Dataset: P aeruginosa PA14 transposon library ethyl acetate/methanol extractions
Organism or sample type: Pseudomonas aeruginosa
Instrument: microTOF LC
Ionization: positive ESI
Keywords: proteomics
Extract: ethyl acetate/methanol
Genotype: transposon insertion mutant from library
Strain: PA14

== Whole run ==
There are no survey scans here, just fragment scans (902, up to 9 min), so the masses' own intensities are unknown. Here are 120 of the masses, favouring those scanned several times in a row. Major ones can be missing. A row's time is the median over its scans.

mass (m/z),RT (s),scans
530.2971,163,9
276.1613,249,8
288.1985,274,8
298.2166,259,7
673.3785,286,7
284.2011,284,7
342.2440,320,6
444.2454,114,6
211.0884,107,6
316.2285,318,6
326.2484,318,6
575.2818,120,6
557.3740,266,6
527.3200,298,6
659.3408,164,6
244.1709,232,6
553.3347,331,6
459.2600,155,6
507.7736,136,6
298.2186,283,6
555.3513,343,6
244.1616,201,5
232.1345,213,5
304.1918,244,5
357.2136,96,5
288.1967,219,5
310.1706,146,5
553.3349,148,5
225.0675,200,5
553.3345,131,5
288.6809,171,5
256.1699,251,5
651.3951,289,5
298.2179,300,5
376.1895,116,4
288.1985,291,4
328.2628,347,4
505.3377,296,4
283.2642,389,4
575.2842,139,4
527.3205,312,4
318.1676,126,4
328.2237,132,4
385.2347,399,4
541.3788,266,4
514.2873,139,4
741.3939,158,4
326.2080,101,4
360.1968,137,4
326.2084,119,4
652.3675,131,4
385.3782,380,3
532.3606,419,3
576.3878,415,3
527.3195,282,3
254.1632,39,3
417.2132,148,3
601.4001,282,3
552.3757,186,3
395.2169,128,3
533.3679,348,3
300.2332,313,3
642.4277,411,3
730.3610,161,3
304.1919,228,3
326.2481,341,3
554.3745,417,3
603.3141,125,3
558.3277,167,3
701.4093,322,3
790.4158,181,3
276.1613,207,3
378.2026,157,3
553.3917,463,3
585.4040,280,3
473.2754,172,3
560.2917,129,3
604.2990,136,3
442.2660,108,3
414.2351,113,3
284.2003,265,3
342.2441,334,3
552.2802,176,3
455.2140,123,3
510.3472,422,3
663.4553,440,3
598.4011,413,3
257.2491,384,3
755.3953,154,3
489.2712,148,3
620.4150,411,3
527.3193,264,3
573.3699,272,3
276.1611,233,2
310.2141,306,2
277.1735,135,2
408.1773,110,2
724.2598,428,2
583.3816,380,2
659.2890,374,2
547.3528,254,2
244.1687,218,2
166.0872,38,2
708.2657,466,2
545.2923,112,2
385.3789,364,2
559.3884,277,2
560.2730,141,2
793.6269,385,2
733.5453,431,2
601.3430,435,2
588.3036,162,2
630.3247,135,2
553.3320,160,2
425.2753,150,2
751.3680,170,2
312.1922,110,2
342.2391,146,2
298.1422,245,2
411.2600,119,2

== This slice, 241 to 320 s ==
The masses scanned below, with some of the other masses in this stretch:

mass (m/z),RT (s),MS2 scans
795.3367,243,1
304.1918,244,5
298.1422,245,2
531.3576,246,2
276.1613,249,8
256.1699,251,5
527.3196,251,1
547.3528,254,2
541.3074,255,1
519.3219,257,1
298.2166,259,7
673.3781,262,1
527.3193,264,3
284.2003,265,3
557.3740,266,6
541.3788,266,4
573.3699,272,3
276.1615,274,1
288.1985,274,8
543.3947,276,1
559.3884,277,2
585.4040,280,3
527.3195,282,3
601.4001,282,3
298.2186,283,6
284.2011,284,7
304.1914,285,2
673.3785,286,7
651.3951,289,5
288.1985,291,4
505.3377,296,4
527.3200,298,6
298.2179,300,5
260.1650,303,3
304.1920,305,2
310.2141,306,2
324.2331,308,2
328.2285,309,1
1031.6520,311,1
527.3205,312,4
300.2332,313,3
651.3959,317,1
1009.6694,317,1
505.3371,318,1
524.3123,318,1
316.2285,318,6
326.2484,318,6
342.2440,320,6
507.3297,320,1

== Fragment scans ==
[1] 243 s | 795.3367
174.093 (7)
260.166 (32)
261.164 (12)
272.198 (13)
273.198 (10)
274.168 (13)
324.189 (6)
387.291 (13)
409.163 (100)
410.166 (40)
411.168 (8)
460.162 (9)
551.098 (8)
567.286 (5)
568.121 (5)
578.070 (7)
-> Ion C44H52NaO12+, likely [2M+Na]+ of C22H26O6; structure open. This ion alone may not settle the call. Estimated probability 0.81.
Fragment ions: m/z 551.098 C29H20NaO10+

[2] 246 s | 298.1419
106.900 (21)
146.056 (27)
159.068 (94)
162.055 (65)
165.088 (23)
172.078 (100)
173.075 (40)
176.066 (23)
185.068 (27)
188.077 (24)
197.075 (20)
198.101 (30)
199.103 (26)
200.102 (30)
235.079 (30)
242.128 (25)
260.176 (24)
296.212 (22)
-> Best ion formula, uncertain: C18H20NO3+. This scan alone may not settle the call.

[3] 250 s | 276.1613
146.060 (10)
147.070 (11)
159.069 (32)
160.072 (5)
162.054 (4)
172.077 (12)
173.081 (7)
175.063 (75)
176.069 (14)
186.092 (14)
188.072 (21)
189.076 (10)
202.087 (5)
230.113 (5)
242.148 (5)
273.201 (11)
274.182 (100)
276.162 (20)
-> Best ion formula, uncertain: C16H22NO3+. This scan alone may not settle the call. Estimated probability 0.50.
Fragment ions: m/z 146.060 C9H8NO+; m/z 162.054 C9H8NO2+; m/z 172.077 C11H10NO+; m/z 186.092 C12H12NO+ loss of C4H10O2; m/z 188.072 C11H10NO2+ loss of C5H12O; m/z 202.087 C12H12NO2+ loss of C4H10O; m/z 276.162 C16H22NO3+ (precursor)
Chance of each structure: 2-heptyl-1,3-dihydroxyquinolin-4-one, CCCCCCCc1c(O)c(=O)c2ccccc2n1O as [M+H]+, p=6%; 1-hydroxy-2-(7-hydroxyheptyl)quinolin-1-ium-4-ol, OCCCCCCCc1cc(O)c2ccccc2[n+]1O as [M+H]+, p=5%; 3-hydroxy-2-(7-hydroxyheptyl)-1H-quinolin-4-one, OCCCCCCCc1nc2ccccc2c(O)c1O as [M+H]+ (in silico), p=5%; other, p=84%

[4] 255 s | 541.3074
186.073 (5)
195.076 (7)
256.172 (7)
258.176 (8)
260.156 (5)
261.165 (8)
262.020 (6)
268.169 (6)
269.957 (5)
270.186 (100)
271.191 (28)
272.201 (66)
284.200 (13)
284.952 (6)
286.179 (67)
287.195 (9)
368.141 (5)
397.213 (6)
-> Best ion formula, uncertain: C32H42N2NaO4+. This ion alone may not settle the call. Estimated probability 0.71.
Fragment ions: m/z 186.073 C6H13NNaO4+; m/z 256.172 C17H22NO+; m/z 261.165 C20H21+; m/z 270.186 C18H24NO+

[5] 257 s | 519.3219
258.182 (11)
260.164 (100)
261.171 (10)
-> Best ion formula, uncertain: C32H43N2O4+. Estimated probability 0.74.
Fragment ions: m/z 260.164 C16H22NO2+

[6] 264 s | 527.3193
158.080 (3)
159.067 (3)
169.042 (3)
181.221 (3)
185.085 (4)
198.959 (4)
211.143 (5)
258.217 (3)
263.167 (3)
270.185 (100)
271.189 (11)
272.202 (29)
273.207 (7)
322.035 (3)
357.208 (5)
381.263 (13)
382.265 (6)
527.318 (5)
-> [M+Na]+ of C26H48O9; a weak lead is Rha-C10-C10, CCCCCCCC(CC(=O)O)OC(=O)CC(CCCCCCC)OC1OC(C)C(O)C(O)C1O or something close to it. Estimated probability 0.56.
Fragment ions: m/z 357.208 C15H33O9+; m/z 527.318 C26H48NaO9+ (precursor)

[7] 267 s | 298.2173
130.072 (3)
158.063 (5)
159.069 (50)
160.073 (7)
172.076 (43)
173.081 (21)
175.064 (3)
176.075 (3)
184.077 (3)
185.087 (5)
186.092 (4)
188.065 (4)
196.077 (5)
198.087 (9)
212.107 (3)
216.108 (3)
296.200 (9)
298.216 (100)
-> [M+H]+ of C20H27NO; a weak lead is CCCCCCCCC=CCc1cc(=O)c2ccccc2[nH]1 or something close to it. Estimated probability 0.50. Class: Quinolines and derivatives.
Fragment ions: m/z 172.076 C11H10NO+; m/z 184.077 C12H10NO+; m/z 186.092 C12H12NO+; m/z 212.107 C14H14NO+ loss of C6H14; m/z 298.216 C20H28NO+ (precursor)

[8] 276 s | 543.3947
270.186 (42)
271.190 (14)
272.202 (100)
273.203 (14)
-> Best ion formula, uncertain: C36H51N2O2+. Estimated probability 0.82.
Fragment ions: m/z 270.186 C18H24NO+; m/z 272.202 C18H26NO+

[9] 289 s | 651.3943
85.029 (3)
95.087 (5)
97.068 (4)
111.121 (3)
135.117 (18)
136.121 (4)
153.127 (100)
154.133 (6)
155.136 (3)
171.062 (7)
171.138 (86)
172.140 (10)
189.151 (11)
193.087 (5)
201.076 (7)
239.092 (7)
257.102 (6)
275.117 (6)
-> [M+H]+ of C32H58O13; a weak lead is Rha-Rha-C10-C10, CCCCCCCC(CC(=O)O)OC(=O)CC(CCCCCCC)OC1OC(C)C(O)C(O)C1OC1OC(C)C(O)C(O)C1O or something close to it. Estimated probability 0.60. Class: Fatty Acyls.
Fragment ions: m/z 95.087 C7H11+; m/z 135.117 C10H15+; m/z 153.127 C10H17O+; m/z 171.138 C10H19O2+; m/z 193.087 C11H13O3+; m/z 201.076 C9H13O5+; m/z 239.092 C12H15O5+; m/z 257.102 C12H17O6+

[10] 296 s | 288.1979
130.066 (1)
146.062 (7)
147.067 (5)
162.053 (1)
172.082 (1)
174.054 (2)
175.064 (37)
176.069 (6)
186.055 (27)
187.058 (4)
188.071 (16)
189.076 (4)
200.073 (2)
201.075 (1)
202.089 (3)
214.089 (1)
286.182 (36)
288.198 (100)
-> Reads as calcium adduct ion (CaC17H30N+). Estimated probability 0.56.

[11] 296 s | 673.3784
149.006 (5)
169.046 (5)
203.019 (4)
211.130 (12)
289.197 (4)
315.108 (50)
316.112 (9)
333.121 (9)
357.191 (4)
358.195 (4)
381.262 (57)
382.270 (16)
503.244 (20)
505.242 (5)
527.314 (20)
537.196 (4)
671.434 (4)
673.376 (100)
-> Appears at about the same time as scan 9, and the two masses fit one molecule, C32H58O13, as [M+H]+ there and [M+Na]+ here. [M+Na]+ of C32H58O13; a weak lead is Rha-Rha-C10-C10, CCCCCCCC(CC(=O)O)OC(=O)CC(CCCCCCC)OC1OC(C)C(O)C(O)C1OC1OC(C)C(O)C(O)C1O or something close to it. Estimated probability 0.63. Class: Fatty Acyls.
Fragment ions: m/z 169.046 C6H10NaO4+; m/z 203.019 C7H7O7+; m/z 211.130 C10H20NaO3+; m/z 289.197 C22H25+; m/z 527.314 C26H48NaO9+; m/z 673.376 C32H58NaO13+ (precursor)

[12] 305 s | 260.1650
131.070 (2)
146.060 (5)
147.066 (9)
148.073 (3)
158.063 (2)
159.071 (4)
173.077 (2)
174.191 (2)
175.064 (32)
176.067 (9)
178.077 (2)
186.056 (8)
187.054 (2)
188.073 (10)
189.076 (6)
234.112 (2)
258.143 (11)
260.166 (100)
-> Best ion formula, uncertain: C16H22NO2+. This scan alone may not settle the call.

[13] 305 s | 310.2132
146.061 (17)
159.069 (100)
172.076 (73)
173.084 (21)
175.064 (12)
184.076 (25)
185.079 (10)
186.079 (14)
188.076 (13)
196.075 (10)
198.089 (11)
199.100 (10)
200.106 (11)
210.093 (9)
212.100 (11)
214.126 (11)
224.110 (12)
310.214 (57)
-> Ion C21H28NO+, likely [M+H]+ of C21H27NO; structure open. Estimated probability 0.71.
Fragment ions: m/z 146.061 C9H8NO+; m/z 172.076 C11H10NO+; m/z 184.076 C12H10NO+; m/z 196.075 C13H10NO+; m/z 198.089 C13H12NO+; m/z 200.106 C13H14NO+; m/z 210.093 C14H12NO+; m/z 310.214 C21H28NO+ (precursor)

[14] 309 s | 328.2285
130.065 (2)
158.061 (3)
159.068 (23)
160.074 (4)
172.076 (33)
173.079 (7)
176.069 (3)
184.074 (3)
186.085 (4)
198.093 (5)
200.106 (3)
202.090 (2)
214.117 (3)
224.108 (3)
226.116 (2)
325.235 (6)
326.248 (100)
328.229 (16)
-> Ion C21H30NO2+, likely [M+H]+ of C21H29NO2; structure open.

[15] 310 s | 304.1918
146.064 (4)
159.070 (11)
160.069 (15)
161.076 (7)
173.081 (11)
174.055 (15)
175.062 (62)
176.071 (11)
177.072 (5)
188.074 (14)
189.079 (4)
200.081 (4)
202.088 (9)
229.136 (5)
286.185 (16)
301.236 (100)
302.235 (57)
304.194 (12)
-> Best ion formula, uncertain: C18H26NO3+. Some main peaks are unassigned, so the spectrum may be mixed.

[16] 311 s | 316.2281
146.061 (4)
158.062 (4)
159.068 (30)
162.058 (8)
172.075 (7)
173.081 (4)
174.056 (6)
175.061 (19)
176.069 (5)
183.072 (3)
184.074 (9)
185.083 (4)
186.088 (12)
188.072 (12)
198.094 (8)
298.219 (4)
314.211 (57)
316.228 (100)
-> Ion C20H30NO2+, likely [M+H]+ of C20H29NO2; structure open.

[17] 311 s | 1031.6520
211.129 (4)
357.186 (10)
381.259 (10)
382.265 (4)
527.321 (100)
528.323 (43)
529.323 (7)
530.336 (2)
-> The ion is C52H96NaO18+. Some main peaks are unassigned, so the spectrum may be mixed.

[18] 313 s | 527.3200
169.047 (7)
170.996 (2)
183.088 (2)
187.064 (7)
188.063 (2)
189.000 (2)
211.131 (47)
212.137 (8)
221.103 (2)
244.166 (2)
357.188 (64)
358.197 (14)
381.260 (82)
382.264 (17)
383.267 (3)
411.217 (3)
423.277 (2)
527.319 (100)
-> Likely Rha-C10-C10, CCCCCCCC(CC(=O)O)OC(=O)CC(CCCCCCC)OC1OC(C)C(O)C(O)C1O or a close isomer (C26H48O9, [M+Na]+). Estimated probability 0.79. Class: Fatty Acyls.
Fragment ions: m/z 169.047 C6H10NaO4+; m/z 381.260 C20H38NaO5+; m/z 527.319 C26H48NaO9+ (precursor)

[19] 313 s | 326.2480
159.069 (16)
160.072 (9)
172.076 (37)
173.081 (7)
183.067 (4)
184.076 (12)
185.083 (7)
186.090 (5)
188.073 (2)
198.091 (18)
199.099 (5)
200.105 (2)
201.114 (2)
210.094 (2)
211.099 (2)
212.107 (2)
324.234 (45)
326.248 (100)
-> Ion C22H32NO+, likely [M+H]+ of C22H31NO; structure open. Estimated probability 0.93. Class: Quinolines and derivatives.
Fragment ions: m/z 172.076 C11H10NO+; m/z 184.076 C12H10NO+; m/z 186.090 C12H12NO+; m/z 198.091 C13H12NO+; m/z 200.105 C13H14NO+; m/z 212.107 C14H14NO+; m/z 326.248 C22H32NO+ (precursor)

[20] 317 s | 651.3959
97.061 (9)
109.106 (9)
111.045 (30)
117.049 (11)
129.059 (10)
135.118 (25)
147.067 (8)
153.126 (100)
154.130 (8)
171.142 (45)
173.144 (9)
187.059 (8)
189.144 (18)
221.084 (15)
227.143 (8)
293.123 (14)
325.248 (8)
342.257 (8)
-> Ion C32H59O13+, likely [M+H]+ of C32H58O13; structure open. Estimated probability 0.81. Class: Fatty Acyls.
Fragment ions: m/z 111.045 C6H7O2+; m/z 135.118 C10H15+; m/z 147.067 C6H11O4+; m/z 153.126 C10H17O+; m/z 187.059 C8H11O5+; m/z 227.143 C16H19O+; m/z 293.123 C12H21O8+

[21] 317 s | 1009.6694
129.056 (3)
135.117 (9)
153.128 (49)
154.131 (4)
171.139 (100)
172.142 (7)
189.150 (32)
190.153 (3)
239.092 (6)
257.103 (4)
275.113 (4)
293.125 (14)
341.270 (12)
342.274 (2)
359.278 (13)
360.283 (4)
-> Best ion formula, uncertain: C52H97O18+. Estimated probability 0.71.
Fragment ions: m/z 135.117 C10H15+; m/z 153.128 C10H17O+; m/z 171.139 C10H19O2+; m/z 189.150 C10H21O3+; m/z 239.092 C12H15O5+; m/z 257.103 C12H17O6+; m/z 275.113 C12H19O7+; m/z 293.125 C12H21O8+; m/z 341.270 C20H37O4+; m/z 359.278 C20H39O5+

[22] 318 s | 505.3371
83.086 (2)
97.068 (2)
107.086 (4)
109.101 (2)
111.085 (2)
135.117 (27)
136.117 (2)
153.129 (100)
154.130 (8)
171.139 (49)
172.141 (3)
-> Likely Rha-C10-C10, CCCCCCCC(CC(=O)O)OC(=O)CC(CCCCCCC)OC1OC(C)C(O)C(O)C1O or a close isomer (C26H48O9, [M+H]+). Estimated probability 0.79. Class: Fatty Acyls.
Fragment ions: m/z 107.086 C8H11+; m/z 135.117 C10H15+; m/z 153.129 C10H17O+; m/z 171.139 C10H19O2+

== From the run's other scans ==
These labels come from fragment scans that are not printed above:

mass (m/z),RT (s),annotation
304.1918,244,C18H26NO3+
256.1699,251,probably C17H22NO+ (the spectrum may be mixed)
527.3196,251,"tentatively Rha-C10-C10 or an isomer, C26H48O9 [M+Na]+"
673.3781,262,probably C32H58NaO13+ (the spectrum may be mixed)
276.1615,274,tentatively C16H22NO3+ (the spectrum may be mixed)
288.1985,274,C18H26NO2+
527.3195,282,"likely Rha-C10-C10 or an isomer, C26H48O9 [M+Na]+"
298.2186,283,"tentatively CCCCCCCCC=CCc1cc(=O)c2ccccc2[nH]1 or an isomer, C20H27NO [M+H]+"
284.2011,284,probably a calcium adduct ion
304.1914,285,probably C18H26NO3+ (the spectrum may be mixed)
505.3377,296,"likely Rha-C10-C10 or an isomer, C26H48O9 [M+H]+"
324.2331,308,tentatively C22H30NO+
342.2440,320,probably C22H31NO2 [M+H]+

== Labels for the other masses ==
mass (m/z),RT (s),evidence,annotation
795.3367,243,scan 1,probably C22H26O6 [2M+Na]+
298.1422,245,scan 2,tentatively C18H20NO3+
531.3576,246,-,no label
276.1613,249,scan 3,tentatively C16H22NO3+
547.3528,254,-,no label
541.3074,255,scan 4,tentatively C32H42N2NaO4+
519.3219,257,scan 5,tentatively C32H43N2O4+
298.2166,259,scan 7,"tentatively CCCCCCCCC=CCc1cc(=O)c2ccccc2[nH]1 or an isomer, C20H27NO [M+H]+"
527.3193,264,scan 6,"tentatively Rha-C10-C10 or an isomer, C26H48O9 [M+Na]+"
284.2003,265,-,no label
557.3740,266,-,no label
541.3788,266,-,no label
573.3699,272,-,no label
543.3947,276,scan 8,tentatively C36H51N2O2+
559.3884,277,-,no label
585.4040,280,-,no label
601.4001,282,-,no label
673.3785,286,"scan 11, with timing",probably [M+Na]+ of the molecule that gives 651.3951 (tentatively Rha-Rha-C10-C10 or an isomer)
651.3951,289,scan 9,"tentatively Rha-Rha-C10-C10 or an isomer, C32H58O13 [M+H]+"
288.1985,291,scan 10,probably a calcium adduct ion
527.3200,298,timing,probably [M+Na]+ of the molecule that gives 505.3377 (likely Rha-C10-C10 or an isomer)
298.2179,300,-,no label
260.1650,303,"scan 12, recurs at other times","tentatively C16H22NO2+ (perhaps background, or a peak's tail)"
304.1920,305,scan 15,tentatively C18H26NO3+ (the spectrum may be mixed)
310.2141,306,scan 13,probably C21H27NO [M+H]+
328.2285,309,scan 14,probably C21H29NO2 [M+H]+
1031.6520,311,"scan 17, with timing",probably [2M+Na]+ of the molecule that gives 527.3205 (likely Rha-C10-C10 or an isomer)
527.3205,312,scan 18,"likely Rha-C10-C10 or an isomer, C26H48O9 [M+Na]+"
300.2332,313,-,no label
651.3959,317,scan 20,probably C32H58O13 [M+H]+
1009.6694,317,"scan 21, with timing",probably [2M+H]+ of the molecule that gives 505.3371 (likely Rha-C10-C10 or an isomer)
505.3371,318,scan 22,"likely Rha-C10-C10 or an isomer, C26H48O9 [M+H]+"
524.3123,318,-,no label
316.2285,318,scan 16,probably C20H29NO2 [M+H]+
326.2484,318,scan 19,probably C22H31NO [M+H]+
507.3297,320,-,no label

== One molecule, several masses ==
- At 289 s, 2 masses probably come from one molecule, tentatively Rha-Rha-C10-C10 or an isomer (C32H58O13): 651.3951 [M+H]+ and 673.3785 [M+Na]+.
- At 296 s, 2 masses probably come from one molecule, likely Rha-C10-C10 or an isomer (C26H48O9): 505.3377 [M+H]+ and 527.3200 [M+Na]+.
- At 312 s, 2 masses probably come from one molecule, likely Rha-C10-C10 or an isomer (C26H48O9): 527.3205 [M+Na]+ and 1031.6520 [2M+Na]+.
- At 318 s, 2 masses probably come from one molecule, likely Rha-C10-C10 or an isomer (C26H48O9): 505.3371 [M+H]+ and 1009.6694 [2M+H]+.